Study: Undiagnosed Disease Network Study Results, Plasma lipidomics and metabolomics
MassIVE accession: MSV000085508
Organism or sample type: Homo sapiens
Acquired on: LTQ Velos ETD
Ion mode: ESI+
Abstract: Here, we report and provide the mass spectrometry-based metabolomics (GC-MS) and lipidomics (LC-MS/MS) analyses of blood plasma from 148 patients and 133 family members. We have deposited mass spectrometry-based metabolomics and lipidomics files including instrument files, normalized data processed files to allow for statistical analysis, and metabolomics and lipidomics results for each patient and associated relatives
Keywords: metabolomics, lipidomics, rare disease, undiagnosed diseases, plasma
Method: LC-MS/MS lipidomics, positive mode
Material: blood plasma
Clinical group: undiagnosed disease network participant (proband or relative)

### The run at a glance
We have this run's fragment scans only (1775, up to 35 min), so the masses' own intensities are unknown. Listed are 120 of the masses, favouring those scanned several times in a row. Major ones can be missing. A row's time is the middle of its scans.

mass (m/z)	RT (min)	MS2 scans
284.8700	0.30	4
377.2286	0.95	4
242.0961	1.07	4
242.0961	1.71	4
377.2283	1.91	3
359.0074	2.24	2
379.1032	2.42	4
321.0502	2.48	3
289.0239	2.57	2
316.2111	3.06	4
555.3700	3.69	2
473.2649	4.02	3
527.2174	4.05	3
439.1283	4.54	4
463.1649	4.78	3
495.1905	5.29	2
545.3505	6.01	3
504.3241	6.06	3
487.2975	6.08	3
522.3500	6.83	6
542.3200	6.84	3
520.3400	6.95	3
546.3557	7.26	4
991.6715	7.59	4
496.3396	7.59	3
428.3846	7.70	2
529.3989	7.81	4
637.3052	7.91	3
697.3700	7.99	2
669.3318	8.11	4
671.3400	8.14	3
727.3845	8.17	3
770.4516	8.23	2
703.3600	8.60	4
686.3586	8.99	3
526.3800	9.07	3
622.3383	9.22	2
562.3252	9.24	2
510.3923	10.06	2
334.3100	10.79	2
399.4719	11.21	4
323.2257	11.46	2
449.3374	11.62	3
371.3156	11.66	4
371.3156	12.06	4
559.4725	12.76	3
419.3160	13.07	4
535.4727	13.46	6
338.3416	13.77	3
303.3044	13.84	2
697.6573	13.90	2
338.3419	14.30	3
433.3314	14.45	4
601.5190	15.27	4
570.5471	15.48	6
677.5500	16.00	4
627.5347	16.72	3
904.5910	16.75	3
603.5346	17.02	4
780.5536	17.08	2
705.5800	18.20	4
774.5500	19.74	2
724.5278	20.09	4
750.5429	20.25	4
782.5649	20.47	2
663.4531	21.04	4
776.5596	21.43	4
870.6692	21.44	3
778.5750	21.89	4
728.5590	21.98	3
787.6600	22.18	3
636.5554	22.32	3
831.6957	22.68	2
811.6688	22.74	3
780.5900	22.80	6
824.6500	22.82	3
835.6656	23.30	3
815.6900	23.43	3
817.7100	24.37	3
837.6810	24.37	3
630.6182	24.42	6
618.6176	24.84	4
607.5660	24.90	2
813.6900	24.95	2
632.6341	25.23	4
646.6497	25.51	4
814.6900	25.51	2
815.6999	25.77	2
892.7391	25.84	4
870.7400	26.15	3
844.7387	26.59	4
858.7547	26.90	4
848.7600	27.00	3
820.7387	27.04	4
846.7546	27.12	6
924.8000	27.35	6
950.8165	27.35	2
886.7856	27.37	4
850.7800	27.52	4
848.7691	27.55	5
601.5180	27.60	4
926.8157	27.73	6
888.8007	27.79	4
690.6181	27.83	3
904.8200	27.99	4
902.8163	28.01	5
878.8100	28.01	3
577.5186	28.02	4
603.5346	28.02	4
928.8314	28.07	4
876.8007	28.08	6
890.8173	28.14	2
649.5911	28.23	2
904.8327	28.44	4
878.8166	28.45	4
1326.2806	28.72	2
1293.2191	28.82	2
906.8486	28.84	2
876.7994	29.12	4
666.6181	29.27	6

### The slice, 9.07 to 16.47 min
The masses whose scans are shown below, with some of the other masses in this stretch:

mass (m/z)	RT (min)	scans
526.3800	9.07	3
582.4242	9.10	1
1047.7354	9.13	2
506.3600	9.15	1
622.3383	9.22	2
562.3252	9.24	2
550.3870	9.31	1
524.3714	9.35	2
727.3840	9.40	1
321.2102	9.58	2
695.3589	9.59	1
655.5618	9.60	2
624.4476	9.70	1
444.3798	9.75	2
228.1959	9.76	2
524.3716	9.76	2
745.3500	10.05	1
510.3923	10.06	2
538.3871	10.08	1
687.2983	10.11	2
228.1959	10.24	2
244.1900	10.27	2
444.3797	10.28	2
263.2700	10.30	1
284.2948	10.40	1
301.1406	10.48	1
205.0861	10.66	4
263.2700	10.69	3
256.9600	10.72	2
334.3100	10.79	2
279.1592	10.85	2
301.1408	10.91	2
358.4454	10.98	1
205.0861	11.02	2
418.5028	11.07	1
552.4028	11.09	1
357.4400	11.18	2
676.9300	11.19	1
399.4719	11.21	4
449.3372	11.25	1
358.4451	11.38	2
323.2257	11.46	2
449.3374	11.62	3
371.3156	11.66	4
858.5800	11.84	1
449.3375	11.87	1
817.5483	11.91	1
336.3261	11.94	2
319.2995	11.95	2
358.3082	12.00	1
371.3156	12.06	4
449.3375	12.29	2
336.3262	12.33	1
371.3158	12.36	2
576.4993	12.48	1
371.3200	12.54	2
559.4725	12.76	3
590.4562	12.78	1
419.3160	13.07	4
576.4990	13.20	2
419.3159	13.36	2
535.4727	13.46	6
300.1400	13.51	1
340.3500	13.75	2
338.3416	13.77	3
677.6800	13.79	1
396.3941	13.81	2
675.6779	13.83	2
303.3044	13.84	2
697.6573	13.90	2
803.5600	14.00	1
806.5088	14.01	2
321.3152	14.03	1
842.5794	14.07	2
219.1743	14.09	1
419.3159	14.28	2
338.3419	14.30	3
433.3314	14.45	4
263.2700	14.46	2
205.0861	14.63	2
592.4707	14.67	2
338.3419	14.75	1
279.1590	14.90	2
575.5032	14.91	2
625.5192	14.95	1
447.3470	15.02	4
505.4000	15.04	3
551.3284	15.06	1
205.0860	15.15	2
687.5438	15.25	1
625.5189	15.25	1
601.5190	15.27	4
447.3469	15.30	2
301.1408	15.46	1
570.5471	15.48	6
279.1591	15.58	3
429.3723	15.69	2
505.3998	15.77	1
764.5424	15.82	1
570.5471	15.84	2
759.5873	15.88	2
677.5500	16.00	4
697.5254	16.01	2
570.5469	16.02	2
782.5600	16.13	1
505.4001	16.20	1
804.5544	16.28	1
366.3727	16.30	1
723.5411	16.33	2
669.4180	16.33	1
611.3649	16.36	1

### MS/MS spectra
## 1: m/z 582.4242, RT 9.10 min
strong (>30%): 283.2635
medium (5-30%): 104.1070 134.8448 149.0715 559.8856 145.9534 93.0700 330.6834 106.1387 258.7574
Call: Fragments with one fitting formula: 104.1070 C5H14NO+, 93.0700 C7H9+. Formula: undetermined. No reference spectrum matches.

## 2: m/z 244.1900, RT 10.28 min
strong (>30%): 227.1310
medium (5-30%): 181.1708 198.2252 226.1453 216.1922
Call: Ion formula C13H26NO3+; adduct and structure open. A better scan would help confirm this. Much of the strong signal is not assigned to this ion.

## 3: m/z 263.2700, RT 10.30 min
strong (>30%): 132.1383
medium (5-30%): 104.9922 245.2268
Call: Best ion formula, uncertain: C14H35N2O2+. A better scan would help confirm this.
Peak assignments:
- 132.1383 = C7H18NO+

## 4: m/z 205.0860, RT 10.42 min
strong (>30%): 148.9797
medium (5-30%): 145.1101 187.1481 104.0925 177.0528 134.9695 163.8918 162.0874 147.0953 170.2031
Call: Best ion formula, uncertain: C12H13O3+. A better scan would help confirm this. Much of the strong signal is not assigned to this ion.

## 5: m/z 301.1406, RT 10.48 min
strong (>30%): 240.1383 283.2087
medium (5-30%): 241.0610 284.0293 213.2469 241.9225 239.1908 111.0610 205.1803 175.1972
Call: Ion formula C16H22NaO4+; adduct and structure open. This ion alone may not settle the call. Much of the strong signal is not assigned to this ion.

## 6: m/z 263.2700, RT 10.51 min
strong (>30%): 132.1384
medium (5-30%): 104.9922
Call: Best ion formula, uncertain: C14H35N2O2+. A better scan would help confirm this.
Peak assignments:
- 132.1384 = C7H18NO+

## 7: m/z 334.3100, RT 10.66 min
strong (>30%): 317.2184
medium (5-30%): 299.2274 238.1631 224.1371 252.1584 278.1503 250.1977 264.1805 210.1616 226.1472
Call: Best ion formula, uncertain: C22H40NO+. A better scan would help confirm this. Much of the strong signal is not assigned to this ion.

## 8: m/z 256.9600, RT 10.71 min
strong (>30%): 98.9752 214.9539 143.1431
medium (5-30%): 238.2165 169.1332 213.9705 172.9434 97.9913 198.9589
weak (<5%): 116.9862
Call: Likely inorganic or metal-containing ion.

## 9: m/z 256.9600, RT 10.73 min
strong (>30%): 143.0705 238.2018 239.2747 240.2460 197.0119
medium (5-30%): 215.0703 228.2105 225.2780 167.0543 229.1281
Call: Likely inorganic or metal-containing ion. A better scan would help confirm this.

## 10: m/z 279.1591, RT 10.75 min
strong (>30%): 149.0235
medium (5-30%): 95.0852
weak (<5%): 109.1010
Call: [M+H]+ of C16H22O4; a weak lead is Dibutyl phthalate, CCCCOC(=O)c1ccccc1C(=O)OCCCC or something close to it.
Peak assignments:
- 95.0852 = C7H11+
- 109.1010 = C8H13+
- 149.0235 = C8H5O3+

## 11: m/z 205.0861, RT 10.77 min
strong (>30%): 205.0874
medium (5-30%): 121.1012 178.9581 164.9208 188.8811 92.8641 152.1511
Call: Best ion formula, uncertain: C12H13O3+. A better scan would help confirm this.

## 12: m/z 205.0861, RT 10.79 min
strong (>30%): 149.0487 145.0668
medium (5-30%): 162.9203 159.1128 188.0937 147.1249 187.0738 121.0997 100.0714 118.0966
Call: Best ion formula, uncertain: C12H13O3+. A better scan would help confirm this. Much of the strong signal is not assigned to this ion.

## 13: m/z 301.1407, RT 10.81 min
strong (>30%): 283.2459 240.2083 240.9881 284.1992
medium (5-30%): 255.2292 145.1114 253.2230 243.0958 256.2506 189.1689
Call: Best ion formula, uncertain: C16H22NaO4+. Much of the strong signal is not assigned to this ion.

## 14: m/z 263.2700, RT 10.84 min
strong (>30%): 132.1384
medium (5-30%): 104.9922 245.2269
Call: Best ion formula, uncertain: C14H35N2O2+. A better scan would help confirm this.
Peak assignments:
- 132.1384 = C7H18NO+

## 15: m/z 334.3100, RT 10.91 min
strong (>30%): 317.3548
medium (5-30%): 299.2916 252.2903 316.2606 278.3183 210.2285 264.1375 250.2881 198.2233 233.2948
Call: Ion formula C22H40NO+; adduct and structure open. A better scan would help confirm this. Much of the strong signal is not assigned to this ion.

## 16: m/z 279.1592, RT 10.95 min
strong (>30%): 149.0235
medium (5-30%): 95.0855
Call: [M+H]+ of C16H22O4; a weak lead is Dibutyl phthalate, CCCCOC(=O)c1ccccc1C(=O)OCCCC or something close to it.
Peak assignments:
- 95.0855 = C7H11+
- 149.0235 = C8H5O3+

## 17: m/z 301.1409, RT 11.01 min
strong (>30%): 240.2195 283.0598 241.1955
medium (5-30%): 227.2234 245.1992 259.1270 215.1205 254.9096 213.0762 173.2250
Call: Best ion formula, uncertain: C16H22NaO4+. A better scan would help confirm this. Much of the strong signal is not assigned to this ion.

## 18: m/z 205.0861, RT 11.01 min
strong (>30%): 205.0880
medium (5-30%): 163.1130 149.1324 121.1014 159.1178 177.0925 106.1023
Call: Best ion formula, uncertain: C12H13O3+. A better scan would help confirm this.

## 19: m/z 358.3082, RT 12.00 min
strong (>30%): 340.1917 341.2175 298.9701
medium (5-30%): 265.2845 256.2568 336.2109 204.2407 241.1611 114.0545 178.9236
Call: Ion formula C22H41NNaO+; adduct and structure open. This ion alone may not settle the call.

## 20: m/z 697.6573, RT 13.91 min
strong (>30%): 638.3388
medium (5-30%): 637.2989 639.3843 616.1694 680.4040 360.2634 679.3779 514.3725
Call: Ion formula C44H86N2NaO2+; adduct and structure open. This ion alone may not settle the call. Much of the strong signal is not assigned to this ion.

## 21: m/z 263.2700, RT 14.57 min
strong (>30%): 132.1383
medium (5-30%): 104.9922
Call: Best ion formula, uncertain: C14H35N2O2+. A better scan would help confirm this.
Peak assignments:
- 132.1383 = C7H18NO+

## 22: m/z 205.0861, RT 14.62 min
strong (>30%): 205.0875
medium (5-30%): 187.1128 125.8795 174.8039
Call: Best ion formula, uncertain: C12H13O3+. A better scan would help confirm this.

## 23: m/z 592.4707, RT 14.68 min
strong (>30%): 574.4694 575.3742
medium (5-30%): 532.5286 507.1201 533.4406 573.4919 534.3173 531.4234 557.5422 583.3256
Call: Ion formula C32H67NO6P+; adduct and structure open. A better scan would help confirm this. Much of the strong signal is not assigned to this ion.

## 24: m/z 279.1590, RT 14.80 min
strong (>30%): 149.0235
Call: C16H23O4+; most likely C16H22O4 as [M+H]+. No structure assigned. Likely class: Benzene and substituted derivatives.
Peak assignments:
- 149.0235 = C8H5O3+

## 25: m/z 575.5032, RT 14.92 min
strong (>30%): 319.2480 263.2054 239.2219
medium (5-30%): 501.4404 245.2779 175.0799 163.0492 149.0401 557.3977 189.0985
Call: Ion formula C37H67O4+; adduct and structure open. A better scan would help confirm this. Much of the strong signal is not assigned to this ion.

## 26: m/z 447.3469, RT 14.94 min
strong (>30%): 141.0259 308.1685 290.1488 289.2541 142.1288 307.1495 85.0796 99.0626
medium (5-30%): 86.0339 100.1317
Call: Best ion formula, uncertain: C28H47O4+. Much of the strong signal is not assigned to this ion.

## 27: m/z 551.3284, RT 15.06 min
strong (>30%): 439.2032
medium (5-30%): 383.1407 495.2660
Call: [M+H]+ of C34H47O4P; best candidate, uncertain: bis(2,4-ditert-butylphenyl) phenyl phosphate, CC(C)(C)c1ccc(OP(=O)(Oc2ccccc2)Oc2ccc(C(C)(C)C)cc2C(C)(C)C)c(C(C)(C)C)c1.
Peak assignments:
- 383.1407 = C22H24O4P+
- 439.2032 = C26H32O4P+
- 495.2660 = C30H40O4P+
Chance of each structure for C34H47O4P [M+H]+:
- bis(2,4-ditert-butylphenyl) phenyl phosphate, CC(C)(C)c1ccc(OP(=O)(Oc2ccccc2)Oc2ccc(C(C)(C)C)cc2C(C)(C)C)c(C(C)(C)C)c1 0.55
- other 0.45

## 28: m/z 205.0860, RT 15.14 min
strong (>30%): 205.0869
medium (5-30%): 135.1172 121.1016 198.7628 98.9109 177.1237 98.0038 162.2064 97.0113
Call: Best ion formula, uncertain: C12H13O3+. A better scan would help confirm this.

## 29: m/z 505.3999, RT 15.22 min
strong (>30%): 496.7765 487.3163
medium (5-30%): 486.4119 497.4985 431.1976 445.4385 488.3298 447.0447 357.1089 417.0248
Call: Best ion formula, uncertain: C30H53N2O4+. A better scan would help confirm this. Much of the strong signal is not assigned to this ion.

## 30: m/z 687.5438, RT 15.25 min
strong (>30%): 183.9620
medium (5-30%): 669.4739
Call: Ion formula C38H76N2O6P+; adduct and structure open. A better scan would help confirm this. Much of the strong signal is not assigned to this ion.

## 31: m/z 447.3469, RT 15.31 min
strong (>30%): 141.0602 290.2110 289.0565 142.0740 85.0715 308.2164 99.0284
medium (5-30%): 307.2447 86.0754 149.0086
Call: Best ion formula, uncertain: C28H47O4+. A better scan would help confirm this. Much of the strong signal is not assigned to this ion.

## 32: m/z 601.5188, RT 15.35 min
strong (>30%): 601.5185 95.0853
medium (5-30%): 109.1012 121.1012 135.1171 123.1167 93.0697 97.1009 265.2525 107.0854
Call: C39H69O4+; most likely C39H70O5 as [M+H-H2O]+. No structure assigned.
Peak assignments:
- 93.0697 = C7H9+
- 95.0853 = C7H11+
- 97.1009 = C7H13+
- 107.0854 = C8H11+
- 109.1012 = C8H13+
- 121.1012 = C9H13+
- 123.1167 = C9H15+
- 135.1171 = C10H15+
- 265.2525 = C18H33O+
- 601.5185 = C39H69O4+ precursor

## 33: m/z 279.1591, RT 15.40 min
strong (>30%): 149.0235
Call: [M+H]+ of C16H22O4; a weak lead is Dibutyl phthalate, CCCCOC(=O)c1ccccc1C(=O)OCCCC or something close to it.
Peak assignments:
- 149.0235 = C8H5O3+

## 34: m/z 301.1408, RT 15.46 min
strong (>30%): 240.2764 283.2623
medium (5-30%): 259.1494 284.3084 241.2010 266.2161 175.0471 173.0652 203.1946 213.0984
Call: Ion formula C16H22NaO4+; adduct and structure open. This ion alone may not settle the call. Much of the strong signal is not assigned to this ion.

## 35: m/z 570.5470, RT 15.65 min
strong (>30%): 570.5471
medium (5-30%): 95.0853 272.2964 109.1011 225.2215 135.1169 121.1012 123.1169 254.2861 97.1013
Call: Fragments with one fitting formula: 135.1169 C10H15+, 123.1169 C9H15+, 121.1012 C9H13+, 109.1011 C8H13+, 97.1013 C7H13+, 95.0853 C7H11+. Formula: undetermined. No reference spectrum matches.

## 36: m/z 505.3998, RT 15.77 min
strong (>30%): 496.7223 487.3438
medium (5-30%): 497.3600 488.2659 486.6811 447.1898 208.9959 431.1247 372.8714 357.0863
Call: Best ion formula, uncertain: C30H53N2O4+. A better scan would help confirm this. Much of the strong signal is not assigned to this ion.

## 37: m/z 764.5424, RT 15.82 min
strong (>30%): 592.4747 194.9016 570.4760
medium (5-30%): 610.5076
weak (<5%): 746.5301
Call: Best ion formula, uncertain: C40H79NO10P+. A better scan would help confirm this.

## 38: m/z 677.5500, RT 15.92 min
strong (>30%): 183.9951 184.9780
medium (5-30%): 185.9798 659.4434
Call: Likely inorganic or metal-containing ion. A better scan would help confirm this.

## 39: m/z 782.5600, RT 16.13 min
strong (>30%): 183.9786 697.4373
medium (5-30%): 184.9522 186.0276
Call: Tentatively the lipid PC 36:5 (C44H78NO8P, [M+H]+). What was isolated is the M+2 isotope of that ion.

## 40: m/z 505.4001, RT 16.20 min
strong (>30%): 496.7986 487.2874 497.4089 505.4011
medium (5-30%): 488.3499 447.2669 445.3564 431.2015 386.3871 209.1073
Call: Best ion formula, uncertain: C30H53N2O4+. A better scan would help confirm this. Much of the strong signal is not assigned to this ion.

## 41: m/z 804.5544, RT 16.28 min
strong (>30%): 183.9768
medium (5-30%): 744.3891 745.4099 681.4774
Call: Ion formula C46H79NO8P+; adduct and structure open. Likely class: Glycerophospholipids. A better scan would help confirm this.

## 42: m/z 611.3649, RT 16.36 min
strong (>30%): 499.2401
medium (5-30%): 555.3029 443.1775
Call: Best ion formula, uncertain: C40H52O3P+.
Peak assignments:
- 443.1775 = C28H28O3P+
- 499.2401 = C32H36O3P+
- 555.3029 = C36H44O3P+
Chance of each structure for C40H51O3P [M+H]+:
- CC(C)(C)c1ccc(OP(Oc2ccc(-c3ccccc3)cc2)Oc2ccc(C(C)(C)C)cc2C(C)(C)C)c(C(C)(C)C)c1 (in silico) 0.10
- other 0.90

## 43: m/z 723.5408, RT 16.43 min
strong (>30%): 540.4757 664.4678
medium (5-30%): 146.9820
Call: Tentatively the lipid SM 34:2;O2 (C39H77N2O6P, [M+Na]+).
Peak assignments:
- 146.9820 = C2H5NaO4P+
- 664.4678 = C36H68NNaO6P+

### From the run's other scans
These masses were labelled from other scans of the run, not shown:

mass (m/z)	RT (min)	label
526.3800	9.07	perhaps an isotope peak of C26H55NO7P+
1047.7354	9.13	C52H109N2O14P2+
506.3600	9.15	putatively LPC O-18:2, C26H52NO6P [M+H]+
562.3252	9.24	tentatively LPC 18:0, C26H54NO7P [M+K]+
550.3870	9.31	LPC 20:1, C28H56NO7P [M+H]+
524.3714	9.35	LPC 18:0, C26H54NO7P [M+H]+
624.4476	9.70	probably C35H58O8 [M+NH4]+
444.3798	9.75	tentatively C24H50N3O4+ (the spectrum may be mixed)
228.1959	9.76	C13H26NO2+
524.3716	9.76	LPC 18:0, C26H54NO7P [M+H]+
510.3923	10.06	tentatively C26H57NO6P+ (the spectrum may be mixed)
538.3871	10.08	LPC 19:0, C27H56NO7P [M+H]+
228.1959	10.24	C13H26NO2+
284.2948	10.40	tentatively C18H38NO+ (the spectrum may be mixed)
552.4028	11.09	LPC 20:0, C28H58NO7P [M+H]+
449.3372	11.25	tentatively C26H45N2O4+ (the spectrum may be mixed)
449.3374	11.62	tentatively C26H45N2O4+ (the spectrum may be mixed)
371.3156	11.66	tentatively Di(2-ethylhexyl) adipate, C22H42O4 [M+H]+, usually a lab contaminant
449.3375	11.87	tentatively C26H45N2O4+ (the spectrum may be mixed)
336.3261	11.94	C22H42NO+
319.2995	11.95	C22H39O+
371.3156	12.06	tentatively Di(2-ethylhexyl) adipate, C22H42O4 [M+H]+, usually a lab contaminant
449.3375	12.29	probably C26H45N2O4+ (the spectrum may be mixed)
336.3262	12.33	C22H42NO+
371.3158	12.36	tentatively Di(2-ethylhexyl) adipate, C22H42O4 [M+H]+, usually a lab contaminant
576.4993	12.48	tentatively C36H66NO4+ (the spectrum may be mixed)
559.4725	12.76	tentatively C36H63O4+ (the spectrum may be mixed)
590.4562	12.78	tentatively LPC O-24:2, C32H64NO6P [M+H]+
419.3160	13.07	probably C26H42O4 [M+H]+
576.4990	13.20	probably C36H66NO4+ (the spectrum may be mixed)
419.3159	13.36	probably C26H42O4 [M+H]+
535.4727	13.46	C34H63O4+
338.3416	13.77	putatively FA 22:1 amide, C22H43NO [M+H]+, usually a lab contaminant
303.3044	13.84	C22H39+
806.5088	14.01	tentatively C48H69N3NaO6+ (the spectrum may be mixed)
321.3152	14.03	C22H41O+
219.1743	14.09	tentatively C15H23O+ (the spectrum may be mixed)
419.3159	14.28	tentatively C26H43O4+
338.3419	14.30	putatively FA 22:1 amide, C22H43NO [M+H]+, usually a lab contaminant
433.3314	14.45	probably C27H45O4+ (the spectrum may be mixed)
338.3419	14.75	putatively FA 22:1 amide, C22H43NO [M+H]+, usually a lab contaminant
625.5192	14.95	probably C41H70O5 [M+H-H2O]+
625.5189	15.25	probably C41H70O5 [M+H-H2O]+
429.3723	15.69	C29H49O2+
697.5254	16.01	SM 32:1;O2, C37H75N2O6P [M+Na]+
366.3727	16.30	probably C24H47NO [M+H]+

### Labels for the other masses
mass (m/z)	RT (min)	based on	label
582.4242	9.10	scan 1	unknown
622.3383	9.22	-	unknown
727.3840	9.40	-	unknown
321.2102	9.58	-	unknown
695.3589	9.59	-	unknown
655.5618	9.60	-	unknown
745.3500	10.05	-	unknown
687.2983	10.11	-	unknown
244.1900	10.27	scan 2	probably C13H26NO3+ (the spectrum may be mixed)
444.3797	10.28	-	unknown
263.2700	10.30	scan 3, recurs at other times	tentatively C14H35N2O2+ (perhaps background, or a peak's tail)
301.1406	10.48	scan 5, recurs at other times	probably C16H22NaO4+ (the spectrum may be mixed) (perhaps background, or a peak's tail)
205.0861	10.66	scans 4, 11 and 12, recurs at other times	tentatively C12H13O3+ (the spectrum may be mixed) (perhaps background, or a peak's tail)
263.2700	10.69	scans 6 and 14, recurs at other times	tentatively C14H35N2O2+ (perhaps background, or a peak's tail)
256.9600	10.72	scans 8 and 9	probably an inorganic or metal-containing ion
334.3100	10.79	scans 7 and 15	tentatively C22H40NO+ (the spectrum may be mixed)
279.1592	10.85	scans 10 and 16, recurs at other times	tentatively Dibutyl phthalate or an isomer, C16H22O4 [M+H]+, usually a lab contaminant (perhaps background, or a peak's tail)
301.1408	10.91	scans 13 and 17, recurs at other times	tentatively C16H22NaO4+ (the spectrum may be mixed) (perhaps background, or a peak's tail)
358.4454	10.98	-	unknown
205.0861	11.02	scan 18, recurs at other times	tentatively C12H13O3+ (perhaps background, or a peak's tail)
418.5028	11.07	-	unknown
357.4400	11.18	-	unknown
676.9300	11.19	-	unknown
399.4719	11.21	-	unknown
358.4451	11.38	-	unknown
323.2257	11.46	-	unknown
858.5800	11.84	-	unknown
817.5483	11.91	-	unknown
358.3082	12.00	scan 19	probably C22H41NNaO+
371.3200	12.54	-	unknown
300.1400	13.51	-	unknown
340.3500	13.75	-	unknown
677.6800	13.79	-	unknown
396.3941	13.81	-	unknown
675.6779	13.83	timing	probably [2M+H]+ of the molecule that gives 338.3416 (putatively FA 22:1 amide), usually a lab contaminant
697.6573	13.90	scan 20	probably C44H86N2NaO2+ (the spectrum may be mixed)
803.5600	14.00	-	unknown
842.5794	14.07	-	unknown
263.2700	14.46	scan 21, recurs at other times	tentatively C14H35N2O2+ (perhaps background, or a peak's tail)
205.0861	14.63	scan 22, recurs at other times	tentatively C12H13O3+ (perhaps background, or a peak's tail)
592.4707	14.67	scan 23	probably C32H67NO6P+ (the spectrum may be mixed)
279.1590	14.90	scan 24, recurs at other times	probably C16H22O4 [M+H]+ (perhaps background, or a peak's tail)
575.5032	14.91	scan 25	probably C37H67O4+ (the spectrum may be mixed)
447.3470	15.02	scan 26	tentatively C28H47O4+ (the spectrum may be mixed)
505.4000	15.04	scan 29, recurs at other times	tentatively C30H53N2O4+ (the spectrum may be mixed) (perhaps background, or a peak's tail)
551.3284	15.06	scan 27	tentatively bis(2,4-ditert-butylphenyl) phenyl phosphate, C34H47O4P [M+H]+, usually a lab contaminant
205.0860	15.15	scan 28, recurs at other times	tentatively C12H13O3+ (perhaps background, or a peak's tail)
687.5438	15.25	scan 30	probably C38H76N2O6P+ (the spectrum may be mixed)
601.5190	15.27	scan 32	probably C39H70O5 [M+H-H2O]+
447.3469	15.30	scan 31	tentatively C28H47O4+ (the spectrum may be mixed)
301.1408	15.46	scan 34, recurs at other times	probably C16H22NaO4+ (the spectrum may be mixed) (perhaps background, or a peak's tail)
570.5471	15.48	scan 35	unknown
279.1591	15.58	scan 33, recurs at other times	tentatively Dibutyl phthalate or an isomer, C16H22O4 [M+H]+, usually a lab contaminant (perhaps background, or a peak's tail)
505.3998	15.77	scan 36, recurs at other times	tentatively C30H53N2O4+ (the spectrum may be mixed) (perhaps background, or a peak's tail)
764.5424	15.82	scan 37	tentatively C40H79NO10P+
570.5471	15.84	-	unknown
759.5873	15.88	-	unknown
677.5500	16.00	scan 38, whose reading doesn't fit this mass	unknown
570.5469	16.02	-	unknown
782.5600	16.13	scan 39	perhaps an isotope peak of C44H79NO8P+
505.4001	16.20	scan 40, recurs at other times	tentatively C30H53N2O4+ (the spectrum may be mixed) (perhaps background, or a peak's tail)
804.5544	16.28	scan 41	probably C46H79NO8P+
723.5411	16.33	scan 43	tentatively SM 34:2;O2, C39H77N2O6P [M+Na]+
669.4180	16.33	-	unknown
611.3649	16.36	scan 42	tentatively C40H52O3P+

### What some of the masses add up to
- At 13.77 min, 2 masses probably come from one molecule, putatively FA 22:1 amide (C22H43NO), usually a lab contaminant: 338.3416 [M+H]+ and 675.6779 [2M+H]+.